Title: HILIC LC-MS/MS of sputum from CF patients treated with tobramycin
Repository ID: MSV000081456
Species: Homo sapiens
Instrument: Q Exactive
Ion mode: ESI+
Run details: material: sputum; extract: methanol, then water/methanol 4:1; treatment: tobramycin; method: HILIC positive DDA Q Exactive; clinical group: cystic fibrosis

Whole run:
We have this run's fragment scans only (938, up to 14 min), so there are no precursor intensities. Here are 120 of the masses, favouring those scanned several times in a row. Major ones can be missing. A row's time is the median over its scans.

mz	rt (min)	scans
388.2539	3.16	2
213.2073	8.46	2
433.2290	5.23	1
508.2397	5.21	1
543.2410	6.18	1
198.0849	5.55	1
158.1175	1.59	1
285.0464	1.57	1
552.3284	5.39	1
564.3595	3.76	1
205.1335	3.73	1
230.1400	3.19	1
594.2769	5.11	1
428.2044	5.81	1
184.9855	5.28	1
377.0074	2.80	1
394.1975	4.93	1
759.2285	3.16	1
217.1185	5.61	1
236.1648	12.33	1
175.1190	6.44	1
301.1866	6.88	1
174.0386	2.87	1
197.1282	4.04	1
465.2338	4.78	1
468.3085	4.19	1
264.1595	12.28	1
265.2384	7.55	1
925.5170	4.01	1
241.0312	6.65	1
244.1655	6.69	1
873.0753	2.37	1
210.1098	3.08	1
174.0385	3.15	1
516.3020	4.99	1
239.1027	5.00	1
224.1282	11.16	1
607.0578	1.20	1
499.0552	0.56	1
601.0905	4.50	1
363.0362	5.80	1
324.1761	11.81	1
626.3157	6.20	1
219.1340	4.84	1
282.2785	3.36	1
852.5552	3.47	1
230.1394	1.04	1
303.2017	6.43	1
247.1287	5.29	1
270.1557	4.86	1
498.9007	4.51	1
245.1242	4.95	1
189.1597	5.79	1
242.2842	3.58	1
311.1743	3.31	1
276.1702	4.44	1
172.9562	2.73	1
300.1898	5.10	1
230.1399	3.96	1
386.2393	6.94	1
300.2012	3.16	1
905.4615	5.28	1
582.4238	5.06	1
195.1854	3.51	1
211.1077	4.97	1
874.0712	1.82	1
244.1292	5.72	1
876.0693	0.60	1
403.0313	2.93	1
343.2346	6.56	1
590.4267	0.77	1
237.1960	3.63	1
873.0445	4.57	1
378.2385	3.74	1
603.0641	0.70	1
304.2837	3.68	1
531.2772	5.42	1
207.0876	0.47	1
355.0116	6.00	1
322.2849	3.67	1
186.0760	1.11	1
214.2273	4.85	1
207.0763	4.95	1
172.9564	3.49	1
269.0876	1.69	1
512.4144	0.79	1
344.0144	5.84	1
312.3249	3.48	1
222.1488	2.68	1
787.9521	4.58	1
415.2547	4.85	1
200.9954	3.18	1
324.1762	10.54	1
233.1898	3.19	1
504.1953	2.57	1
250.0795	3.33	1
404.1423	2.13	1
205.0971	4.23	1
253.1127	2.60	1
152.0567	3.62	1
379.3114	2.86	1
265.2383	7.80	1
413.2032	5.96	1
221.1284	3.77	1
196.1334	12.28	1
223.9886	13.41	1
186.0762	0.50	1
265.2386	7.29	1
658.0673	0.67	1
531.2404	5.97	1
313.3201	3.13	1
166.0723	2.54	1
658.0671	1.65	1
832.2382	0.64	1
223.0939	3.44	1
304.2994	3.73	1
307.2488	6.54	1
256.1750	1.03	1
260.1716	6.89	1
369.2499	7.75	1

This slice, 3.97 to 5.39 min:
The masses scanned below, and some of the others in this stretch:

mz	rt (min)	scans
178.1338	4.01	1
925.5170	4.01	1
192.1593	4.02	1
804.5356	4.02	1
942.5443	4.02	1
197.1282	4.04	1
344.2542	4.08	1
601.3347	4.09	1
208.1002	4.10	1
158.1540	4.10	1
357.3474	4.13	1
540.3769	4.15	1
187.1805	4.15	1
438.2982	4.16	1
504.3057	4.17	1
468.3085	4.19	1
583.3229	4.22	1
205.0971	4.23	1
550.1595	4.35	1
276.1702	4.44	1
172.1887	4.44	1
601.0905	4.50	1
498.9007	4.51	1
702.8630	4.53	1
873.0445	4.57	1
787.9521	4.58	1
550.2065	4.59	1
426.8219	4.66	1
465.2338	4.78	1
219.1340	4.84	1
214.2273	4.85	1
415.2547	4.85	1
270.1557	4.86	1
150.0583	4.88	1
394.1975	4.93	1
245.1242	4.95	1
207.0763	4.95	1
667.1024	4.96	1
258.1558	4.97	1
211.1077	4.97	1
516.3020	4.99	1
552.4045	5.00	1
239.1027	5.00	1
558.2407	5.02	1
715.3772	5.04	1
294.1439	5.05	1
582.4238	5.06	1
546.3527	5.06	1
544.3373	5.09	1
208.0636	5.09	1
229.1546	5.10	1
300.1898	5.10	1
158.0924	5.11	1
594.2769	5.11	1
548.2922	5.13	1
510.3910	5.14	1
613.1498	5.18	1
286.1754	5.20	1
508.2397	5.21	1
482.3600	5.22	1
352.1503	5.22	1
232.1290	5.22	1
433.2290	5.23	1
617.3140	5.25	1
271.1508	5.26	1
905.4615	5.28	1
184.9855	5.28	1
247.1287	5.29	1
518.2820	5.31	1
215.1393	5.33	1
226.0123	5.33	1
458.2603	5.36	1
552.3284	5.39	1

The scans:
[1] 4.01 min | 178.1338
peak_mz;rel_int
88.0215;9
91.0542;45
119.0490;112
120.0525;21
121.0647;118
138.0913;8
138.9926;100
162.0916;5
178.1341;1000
Fragments with one fitting formula: 121.0647 C8H9O+, 91.0542 C7H7+. No formula scored well. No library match.

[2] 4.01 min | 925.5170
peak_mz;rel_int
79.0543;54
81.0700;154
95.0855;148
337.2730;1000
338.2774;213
[M+H]+ of C45H82O15P2; a weak lead is CCCCCC=CCC=CCCCCCCCC(=O)OCC(O)COP(=O)(O)OCC(O)COP(=O)(O)OCC(O)COC(=O)CCCCCCCC=CCC=CCCCCC or something close to it.
Fragment ions: 79.0543: C6H7+; 81.0700: C6H9+; 95.0855: C7H11+; 337.2730: C21H37O3+

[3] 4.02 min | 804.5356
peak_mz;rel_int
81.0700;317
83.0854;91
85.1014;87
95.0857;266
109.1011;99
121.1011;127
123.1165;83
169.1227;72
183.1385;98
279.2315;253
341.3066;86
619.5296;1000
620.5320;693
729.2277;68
Fragments with one fitting formula: 169.1227 C10H17O2+, 123.1165 C9H15+, 121.1011 C9H13+, 109.1011 C8H13+, 95.0857 C7H11+, 85.1014 C6H13+, 83.0854 C6H11+, 81.0700 C6H9+. No formula scored well. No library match.

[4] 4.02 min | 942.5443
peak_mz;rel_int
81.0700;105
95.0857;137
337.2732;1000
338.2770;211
Elutes with scan 2, and together they fit one molecule, C45H82O15P2, as [M+H]+ there and [M+NH4]+ here. So this ion is probably C45H86NO15P2+.
Fragment ions: 81.0700: C6H9+; 95.0857: C7H11+; 337.2732: C21H37O3+

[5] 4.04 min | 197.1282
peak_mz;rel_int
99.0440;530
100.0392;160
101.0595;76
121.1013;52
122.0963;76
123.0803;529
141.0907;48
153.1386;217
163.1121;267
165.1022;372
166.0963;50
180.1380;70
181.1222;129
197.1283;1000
Ion formula probably C10H17N2O2+.
Fragment ions: 99.0440: C5H7O2+ loss of C5H10N2; 100.0392: C4H6NO2+ loss of C6H11N; 101.0595: C5H9O2+ loss of C5H8N2; 121.1013: C9H13+ loss of CH4N2O2; 122.0963: C8H12N+ loss of C2H5NO2; 123.0803: C8H11O+ loss of C2H6N2O; 141.0907: C8H13O2+ loss of C2H4N2; 153.1386: C9H17N2+ loss of CO2; 165.1022: C9H13N2O+ loss of CH4O; 197.1283: precursor

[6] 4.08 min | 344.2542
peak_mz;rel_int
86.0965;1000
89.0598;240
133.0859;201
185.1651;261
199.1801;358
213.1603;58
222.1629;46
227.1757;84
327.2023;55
[M+H]+ of C17H33N3O4; a weak lead is Val-Leu-Ile, CCC(C)C(NC(=O)C(CC(C)C)NC(=O)C(N)C(C)C)C(=O)O or something close to it.
Fragment ions: 86.0965: C5H12N+; 185.1651: C10H21N2O+; 199.1801: C11H23N2O+; 213.1603: C11H21N2O2+; 227.1757: C12H23N2O2+

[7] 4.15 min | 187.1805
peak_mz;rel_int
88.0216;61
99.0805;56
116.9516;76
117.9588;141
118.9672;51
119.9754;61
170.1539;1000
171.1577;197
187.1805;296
C10H23N2O+; most likely C10H22N2O as [M+H]+. No structure assigned. This scan alone may not settle the call.
Fragment ions: 99.0805: C6H11O+ loss of C4H12N2; 170.1539: C10H20NO+ loss of NH3; 187.1805: precursor

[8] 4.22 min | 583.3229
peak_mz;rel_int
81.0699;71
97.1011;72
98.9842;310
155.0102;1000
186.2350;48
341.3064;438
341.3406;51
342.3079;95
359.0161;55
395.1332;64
Probably LPI 18:0, C27H53O12P, as [M+H-H2O]+.
Fragment ions: 81.0699: C6H9+; 97.1011: C7H13+; 98.9842: H4O4P+; 155.0102: C3H8O5P+; 341.3406: C22H45O2+

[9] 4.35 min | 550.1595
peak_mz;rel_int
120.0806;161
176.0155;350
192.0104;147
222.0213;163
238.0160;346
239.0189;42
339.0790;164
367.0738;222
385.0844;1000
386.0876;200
Fragments with one fitting formula: 120.0806 C8H10N+. No formula scored well. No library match.

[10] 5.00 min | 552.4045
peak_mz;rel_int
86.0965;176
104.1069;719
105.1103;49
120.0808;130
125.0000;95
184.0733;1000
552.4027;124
C28H59NO7P+; most likely C28H58NO7P as [M+H]+. No structure assigned. Likely class: Glycerophospholipids.
Fragment ions: 86.0965: C5H12N+; 104.1069: C5H14NO+; 120.0808: C8H10N+; 125.0000: C2H6O4P+; 184.0733: C5H15NO4P+; 552.4027: precursor

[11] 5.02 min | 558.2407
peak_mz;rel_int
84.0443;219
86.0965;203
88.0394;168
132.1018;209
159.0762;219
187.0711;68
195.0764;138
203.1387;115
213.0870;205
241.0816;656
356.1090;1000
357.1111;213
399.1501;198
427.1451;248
Fragments with one fitting formula: 159.0762 C6H11N2O3+, 132.1018 C6H14NO2+, 88.0394 C3H6NO2+, 86.0965 C5H12N+, 84.0443 C4H6NO+. No formula scored well. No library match.

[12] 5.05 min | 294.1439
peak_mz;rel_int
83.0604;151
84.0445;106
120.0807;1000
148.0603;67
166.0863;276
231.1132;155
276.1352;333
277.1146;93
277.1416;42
[M+H]+ of C14H19N3O4; a weak lead is Gln-Phe, NC(=O)CCC(N)C(=O)NC(Cc1ccccc1)C(=O)O or something close to it. Likely class: Carboxylic acids and derivatives.
Fragment ions: 83.0604: C4H7N2+; 84.0445: C4H6NO+; 120.0807: C8H10N+; 148.0603: C5H10NO4+; 166.0863: C9H12NO2+; 231.1132: C13H15N2O2+ loss of CH5NO2; 276.1352: C14H18N3O3+ loss of H2O

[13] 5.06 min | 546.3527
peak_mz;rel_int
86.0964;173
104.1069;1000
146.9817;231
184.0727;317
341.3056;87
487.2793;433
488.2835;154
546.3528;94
Lipid LPC 18:0 (C26H54NO7P, [M+Na]+), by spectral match. The spectrum gives chain length, not branching or attachment site. (lysophosphatidylcholine).
Fragment ions: 86.0964: C5H12N+; 104.1069: C5H14NO+; 146.9817: C2H5NaO4P+; 341.3056: C21H41O3+; 487.2793: C23H45NaO7P+ loss of C3H9N; 546.3528: precursor

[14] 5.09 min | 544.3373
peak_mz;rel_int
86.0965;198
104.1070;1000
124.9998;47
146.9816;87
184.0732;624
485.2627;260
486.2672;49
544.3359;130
Tentatively the lipid LPC 20:4 (C28H50NO7P, [M+H]+).
Fragment ions: 86.0965: C5H12N+; 104.1070: C5H14NO+; 124.9998: C2H6O4P+; 184.0732: C5H15NO4P+; 544.3359: precursor

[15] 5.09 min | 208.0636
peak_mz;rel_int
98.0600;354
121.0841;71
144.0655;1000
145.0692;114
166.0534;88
[M+H]+ of C7H13NO4S; best candidate, uncertain: N-Acetylmethionine sulfoxide, CC(=O)NC(CCS(C)=O)C(=O)O.
Structure candidates for C7H13NO4S [M+H]+, most likely first: N-Acetylmethionine sulfoxide, CC(=O)NC(CCS(C)=O)C(=O)O, p=0.64; none of these, p=0.36
Fragment ions: 98.0600: C5H8NO+; 144.0655: C6H10NO3+ loss of CH4OS; 166.0534: C5H12NO3S+ loss of C2H2O

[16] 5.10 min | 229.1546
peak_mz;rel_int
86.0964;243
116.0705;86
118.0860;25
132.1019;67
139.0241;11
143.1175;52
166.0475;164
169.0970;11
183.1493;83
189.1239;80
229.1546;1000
Ion formula C11H21N2O3+; adduct and structure open.
Fragment ions: 86.0964: C5H12N+; 116.0705: C5H10NO2+; 118.0860: C5H12NO2+; 132.1019: C6H14NO2+ loss of C5H7NO; 143.1175: C7H15N2O+ loss of C4H6O2; 169.0970: C8H13N2O2+ loss of C3H8O; 183.1493: C10H19N2O+ loss of CH2O2; 189.1239: C8H17N2O3+ loss of C3H4; 229.1546: precursor

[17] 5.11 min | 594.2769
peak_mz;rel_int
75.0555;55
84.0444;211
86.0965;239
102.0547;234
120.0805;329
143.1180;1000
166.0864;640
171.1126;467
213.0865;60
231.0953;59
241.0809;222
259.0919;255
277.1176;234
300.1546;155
C27H40N5O10+; most likely C27H39N5O10 as [M+H]+. No structure assigned.
Fragment ions: 75.0555: C2H7N2O+; 84.0444: C4H6NO+; 86.0965: C5H12N+; 102.0547: C4H8NO2+; 120.0805: C8H10N+; 143.1180: C7H15N2O+; 166.0864: C9H12NO2+; 171.1126: C8H15N2O2+; 213.0865: C9H13N2O4+; 241.0809: C10H13N2O5+; 259.0919: C10H15N2O6+; 277.1176: C14H17N2O4+; 300.1546: C13H22N3O5+

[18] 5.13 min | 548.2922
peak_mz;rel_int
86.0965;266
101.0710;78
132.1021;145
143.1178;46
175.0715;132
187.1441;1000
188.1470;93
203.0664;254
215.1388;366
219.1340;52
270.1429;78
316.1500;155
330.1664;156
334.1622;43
C23H42N5O10+; most likely C23H41N5O10 as [M+H]+. No structure assigned. Likely class: Carboxylic acids and derivatives.
Fragment ions: 86.0965: C5H12N+; 101.0710: C4H9N2O+; 132.1021: C6H14NO2+; 143.1178: C7H15N2O+; 175.0715: C6H11N2O4+; 187.1441: C9H19N2O2+; 203.0664: C7H11N2O5+; 215.1388: C10H19N2O3+; 219.1340: C9H19N2O4+; 316.1500: C13H22N3O6+; 330.1664: C14H24N3O6+

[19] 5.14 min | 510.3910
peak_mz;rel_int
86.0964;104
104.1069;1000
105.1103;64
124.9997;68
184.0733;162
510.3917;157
[M+H]+ of LPC O-18:0, C26H56NO6P; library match, given at the level the spectrum supports. Belongs to ether lysophosphatidylcholine.
Fragment ions: 86.0964: C5H12N+; 104.1069: C5H14NO+; 124.9997: C2H6O4P+; 184.0733: C5H15NO4P+; 510.3917: precursor

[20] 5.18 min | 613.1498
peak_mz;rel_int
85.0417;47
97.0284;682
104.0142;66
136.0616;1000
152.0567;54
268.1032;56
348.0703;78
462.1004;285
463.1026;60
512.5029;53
C20H26N10O11P+; most likely C20H25N10O11P as [M+H]+. No structure assigned. Likely class: Purine nucleotides.
Structure candidates for C20H25N10O11P [M+H]+, most likely first: Nc1nc2c(ncn2C2OC(CO)C(OP(=O)(O)OCC3OC(n4cnc5c(N)ncnc54)C(O)C3O)C2O)c(=O)[nH]1, p=0.14; Nc1nc2c(ncn2C2OC(CO)C(O)C2OP(=O)(O)OCC2OC(n3cnc4c(N)ncnc43)C(O)C2O)c(=O)[nH]1, p=0.10; Nc1nc2c(ncn2C2OC(COP(=O)(O)OC3C(CO)OC(n4cnc5c(N)ncnc54)C3O)C(O)C2O)c(=O)[nH]1, p=0.08; none of these, p=0.68
Fragment ions: 97.0284: C5H5O2+; 136.0616: C5H6N5+; 152.0567: C5H6N5O+

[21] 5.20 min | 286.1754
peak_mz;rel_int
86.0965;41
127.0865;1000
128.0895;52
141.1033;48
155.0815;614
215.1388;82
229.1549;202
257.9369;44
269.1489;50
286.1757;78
C13H24N3O4+; most likely C13H23N3O4 as [M+H]+. No structure assigned. Likely class: Polypeptides.
Structure candidates for C13H23N3O4 [M+H]+, most likely first: Gly-Pro-Leu, CC(C)CC(NC(=O)C1CCCN1C(=O)CN)C(=O)O, p=0.23; Gly-Pro-Ile, CCC(C)C(NC(=O)C1CCCN1C(=O)CN)C(=O)O, p=0.19; none of these, p=0.58
Fragment ions: 86.0965: C5H12N+; 127.0865: C6H11N2O+; 155.0815: C7H11N2O2+; 215.1388: C10H19N2O3+ loss of C3H5NO; 229.1549: C11H21N2O3+ loss of C2H3NO; 269.1489: C13H21N2O4+ loss of NH3; 286.1757: precursor

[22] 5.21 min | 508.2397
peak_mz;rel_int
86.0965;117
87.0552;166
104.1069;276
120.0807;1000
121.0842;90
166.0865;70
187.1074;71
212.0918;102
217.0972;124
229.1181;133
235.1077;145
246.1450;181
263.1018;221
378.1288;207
C23H34N5O8+; most likely C23H33N5O8 as [M+H]+. No structure assigned. Likely class: Polypeptides.
Structure candidates for C23H33N5O8 [M+H]+, most likely first: CC(C)CC(NC(=O)C(CC(N)=O)NC(=O)C(CC(=O)O)NC(=O)C(N)Cc1ccccc1)C(=O)O (in silico), p=0.06; CCC(C)C(NC(=O)C(CC(N)=O)NC(=O)C(CC(=O)O)NC(=O)C(N)Cc1ccccc1)C(=O)O (in silico), p=0.06; none of these, p=0.88
Fragment ions: 86.0965: C5H12N+; 87.0552: C3H7N2O+; 104.1069: C5H14NO+; 120.0807: C8H10N+; 166.0865: C9H12NO2+; 187.1074: C8H15N2O3+; 212.0918: C10H14NO4+; 217.0972: C12H13N2O2+; 229.1181: C10H17N2O4+; 235.1077: C12H15N2O3+; 246.1450: C10H20N3O4+; 263.1018: C13H15N2O4+; 378.1288: C17H20N3O7+

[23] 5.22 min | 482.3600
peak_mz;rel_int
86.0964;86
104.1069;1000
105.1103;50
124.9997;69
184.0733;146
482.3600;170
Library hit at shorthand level: LPC O-16:0 | C24H52NO6P | [M+H]+. Branching and the place of the chain on the backbone are not determined. Compound class: ether lysophosphatidylcholine.
Fragment ions: 86.0964: C5H12N+; 104.1069: C5H14NO+; 124.9997: C2H6O4P+; 184.0733: C5H15NO4P+; 482.3600: precursor

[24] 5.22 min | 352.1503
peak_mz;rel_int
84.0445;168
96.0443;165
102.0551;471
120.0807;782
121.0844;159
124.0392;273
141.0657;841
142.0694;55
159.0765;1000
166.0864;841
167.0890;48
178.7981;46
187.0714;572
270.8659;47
[M+H]+ of C16H21N3O6; a weak lead is Gly-Glu-Phe, NCC(=O)NC(CCC(=O)O)C(=O)NC(Cc1ccccc1)C(=O)O or something close to it. Likely class: Carboxylic acids and derivatives.
Fragment ions: 84.0445: C4H6NO+; 96.0443: C5H6NO+; 102.0551: C4H8NO2+; 120.0807: C8H10N+; 124.0392: C6H6NO2+; 141.0657: C6H9N2O2+; 159.0765: C6H11N2O3+; 166.0864: C9H12NO2+; 187.0714: C7H11N2O4+

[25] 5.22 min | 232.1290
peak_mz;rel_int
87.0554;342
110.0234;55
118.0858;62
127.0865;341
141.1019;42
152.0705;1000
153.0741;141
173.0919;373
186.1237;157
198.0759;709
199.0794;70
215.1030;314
C9H18N3O4+; most likely C9H17N3O4 as [M+H]+. No structure assigned. Likely class: Carboxylic acids and derivatives.
Structure candidates for C9H17N3O4 [M+H]+, most likely first: Asn-Val, CC(C)C(NC(=O)C(N)CC(N)=O)C(=O)O, p=0.32; none of these, p=0.68
Fragment ions: 87.0554: C3H7N2O+; 110.0234: C5H4NO2+; 118.0858: C5H12NO2+; 127.0865: C6H11N2O+; 141.1019: C7H13N2O+ loss of C2H5NO3; 152.0705: C8H10NO2+; 173.0919: C7H13N2O3+ loss of C2H5NO; 186.1237: C8H16N3O2+ loss of CH2O2; 215.1030: C9H15N2O4+ loss of NH3

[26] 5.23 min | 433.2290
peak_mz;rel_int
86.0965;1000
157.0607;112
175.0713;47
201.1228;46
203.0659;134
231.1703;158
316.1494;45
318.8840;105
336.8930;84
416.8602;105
C18H33N4O8+; most likely C18H32N4O8 as [M+H]+. No structure assigned.
Fragment ions: 86.0965: C5H12N+; 157.0607: C6H9N2O3+; 175.0713: C6H11N2O4+; 201.1228: C9H17N2O3+; 203.0659: C7H11N2O5+; 231.1703: C11H23N2O3+; 316.1494: C13H22N3O6+

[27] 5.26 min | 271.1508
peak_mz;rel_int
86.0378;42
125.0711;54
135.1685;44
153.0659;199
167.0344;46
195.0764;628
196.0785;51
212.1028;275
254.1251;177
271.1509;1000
C10H19N6O3+; most likely C10H18N6O3 as [M+H]+. No structure assigned.
Structure candidates for C10H18N6O3 [M+H]+, most likely first: N=C(N)NCCCC1NC(=O)C(CC(N)=O)NC1=O (in silico), p=0.13; none of these, p=0.87
Fragment ions: 125.0711: C6H9N2O+; 153.0659: C7H9N2O2+; 212.1028: C9H14N3O3+ loss of CH5N3; 254.1251: C10H16N5O3+ loss of NH3; 271.1509: precursor

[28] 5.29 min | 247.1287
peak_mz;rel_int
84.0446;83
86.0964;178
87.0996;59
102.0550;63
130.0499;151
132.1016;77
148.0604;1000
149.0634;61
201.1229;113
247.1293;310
C10H19N2O5+; most likely C10H18N2O5 as [M+H]+. No structure assigned. Likely class: Carboxylic acids and derivatives.
Fragment ions: 84.0446: C4H6NO+; 86.0964: C5H12N+; 102.0550: C4H8NO2+; 130.0499: C5H8NO3+; 132.1016: C6H14NO2+; 148.0604: C5H10NO4+ loss of C5H9NO; 201.1229: C9H17N2O3+ loss of CH2O2; 247.1293: precursor

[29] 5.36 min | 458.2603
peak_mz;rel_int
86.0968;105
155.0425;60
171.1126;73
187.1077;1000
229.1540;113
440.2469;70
Fragments with one fitting formula: 171.1126 C8H15N2O2+, 86.0968 C5H12N+. Ranked ion formulas (unconfirmed): C20H36N5O7+ 0.13. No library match.

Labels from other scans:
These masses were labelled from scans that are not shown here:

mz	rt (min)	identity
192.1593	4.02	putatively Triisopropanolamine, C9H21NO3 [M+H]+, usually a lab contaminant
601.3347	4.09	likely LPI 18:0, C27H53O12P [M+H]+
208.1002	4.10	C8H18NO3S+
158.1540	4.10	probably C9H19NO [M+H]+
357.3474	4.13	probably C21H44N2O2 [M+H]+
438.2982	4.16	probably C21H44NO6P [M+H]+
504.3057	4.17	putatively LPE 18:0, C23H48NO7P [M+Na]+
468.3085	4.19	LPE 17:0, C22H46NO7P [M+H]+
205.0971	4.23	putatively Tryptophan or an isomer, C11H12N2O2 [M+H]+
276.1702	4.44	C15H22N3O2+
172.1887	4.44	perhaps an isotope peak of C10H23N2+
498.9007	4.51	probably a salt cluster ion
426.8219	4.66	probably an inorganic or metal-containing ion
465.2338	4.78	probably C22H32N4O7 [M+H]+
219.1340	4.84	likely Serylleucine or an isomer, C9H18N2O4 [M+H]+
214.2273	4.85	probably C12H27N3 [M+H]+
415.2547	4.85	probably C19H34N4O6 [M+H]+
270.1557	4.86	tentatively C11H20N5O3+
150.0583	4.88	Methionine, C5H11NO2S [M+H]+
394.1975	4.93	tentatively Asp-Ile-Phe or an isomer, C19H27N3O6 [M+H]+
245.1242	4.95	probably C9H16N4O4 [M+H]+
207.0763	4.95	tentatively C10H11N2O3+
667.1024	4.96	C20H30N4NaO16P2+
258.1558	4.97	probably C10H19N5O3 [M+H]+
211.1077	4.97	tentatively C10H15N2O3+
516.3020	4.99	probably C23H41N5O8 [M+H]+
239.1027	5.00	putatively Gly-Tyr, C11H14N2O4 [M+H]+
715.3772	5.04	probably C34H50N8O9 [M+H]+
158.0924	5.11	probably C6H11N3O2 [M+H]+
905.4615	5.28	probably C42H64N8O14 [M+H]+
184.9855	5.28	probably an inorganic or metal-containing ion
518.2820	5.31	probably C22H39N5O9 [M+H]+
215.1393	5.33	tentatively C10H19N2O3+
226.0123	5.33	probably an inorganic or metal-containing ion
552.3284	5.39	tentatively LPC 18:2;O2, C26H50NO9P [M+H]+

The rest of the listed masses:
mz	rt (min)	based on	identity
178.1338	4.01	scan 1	unassigned
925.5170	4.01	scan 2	tentatively CCCCCC=CCC=CCCCCCCCC(=O)OCC(O)COP(=O)(O)OCC(O)COP(=O)(O)OCC(O)COC(=O)CCCCCCCC=CCC=CCCCCC or an isomer, C45H82O15P2 [M+H]+
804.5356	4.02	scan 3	unassigned
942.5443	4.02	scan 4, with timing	probably [M+NH4]+ of the molecule that gives 925.5170 (C45H82O15P2)
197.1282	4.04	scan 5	tentatively C10H17N2O2+
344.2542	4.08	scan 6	tentatively Val-Leu-Ile or an isomer, C17H33N3O4 [M+H]+
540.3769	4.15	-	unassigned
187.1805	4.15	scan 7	probably C10H22N2O [M+H]+
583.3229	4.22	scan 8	likely LPI 18:0, C27H53O12P [M+H-H2O]+
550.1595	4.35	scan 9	unassigned
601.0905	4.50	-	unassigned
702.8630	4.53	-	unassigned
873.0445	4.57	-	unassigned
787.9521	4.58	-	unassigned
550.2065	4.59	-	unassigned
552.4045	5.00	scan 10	probably C28H58NO7P [M+H]+
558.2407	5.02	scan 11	unassigned
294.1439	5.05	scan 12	tentatively Gln-Phe or an isomer, C14H19N3O4 [M+H]+
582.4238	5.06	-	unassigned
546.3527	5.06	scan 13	putatively LPC 18:0, C26H54NO7P [M+Na]+
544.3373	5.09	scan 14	tentatively LPC 20:4, C28H50NO7P [M+H]+
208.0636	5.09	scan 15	tentatively N-Acetylmethionine sulfoxide, C7H13NO4S [M+H]+
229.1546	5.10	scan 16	C11H21N2O3+
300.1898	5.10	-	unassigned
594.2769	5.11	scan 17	probably C27H39N5O10 [M+H]+
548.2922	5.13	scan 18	probably C23H41N5O10 [M+H]+
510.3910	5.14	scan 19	putatively LPC O-18:0, C26H56NO6P [M+H]+
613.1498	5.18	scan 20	probably C20H25N10O11P [M+H]+
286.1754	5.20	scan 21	probably C13H23N3O4 [M+H]+
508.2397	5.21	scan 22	probably C23H33N5O8 [M+H]+
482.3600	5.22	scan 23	putatively LPC O-16:0, C24H52NO6P [M+H]+
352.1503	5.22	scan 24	tentatively Gly-Glu-Phe or an isomer, C16H21N3O6 [M+H]+
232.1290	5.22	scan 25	probably C9H17N3O4 [M+H]+
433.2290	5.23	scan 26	probably C18H32N4O8 [M+H]+
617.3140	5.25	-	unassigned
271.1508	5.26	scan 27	probably C10H18N6O3 [M+H]+
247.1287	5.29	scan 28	probably C10H18N2O5 [M+H]+
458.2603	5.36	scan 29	unassigned

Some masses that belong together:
- At 4.01 min, 2 masses probably come from one molecule, tentatively CCCCCC=CCC=CCCCCCCCC(=O)OCC(O)COP(=O)(O)OCC(O)COP(=O)(O)OCC(O)COC(=O)CCCCCCCC=CCC=CCCCCC or an isomer (C45H82O15P2): 925.5170 [M+H]+ and 942.5443 [M+NH4]+.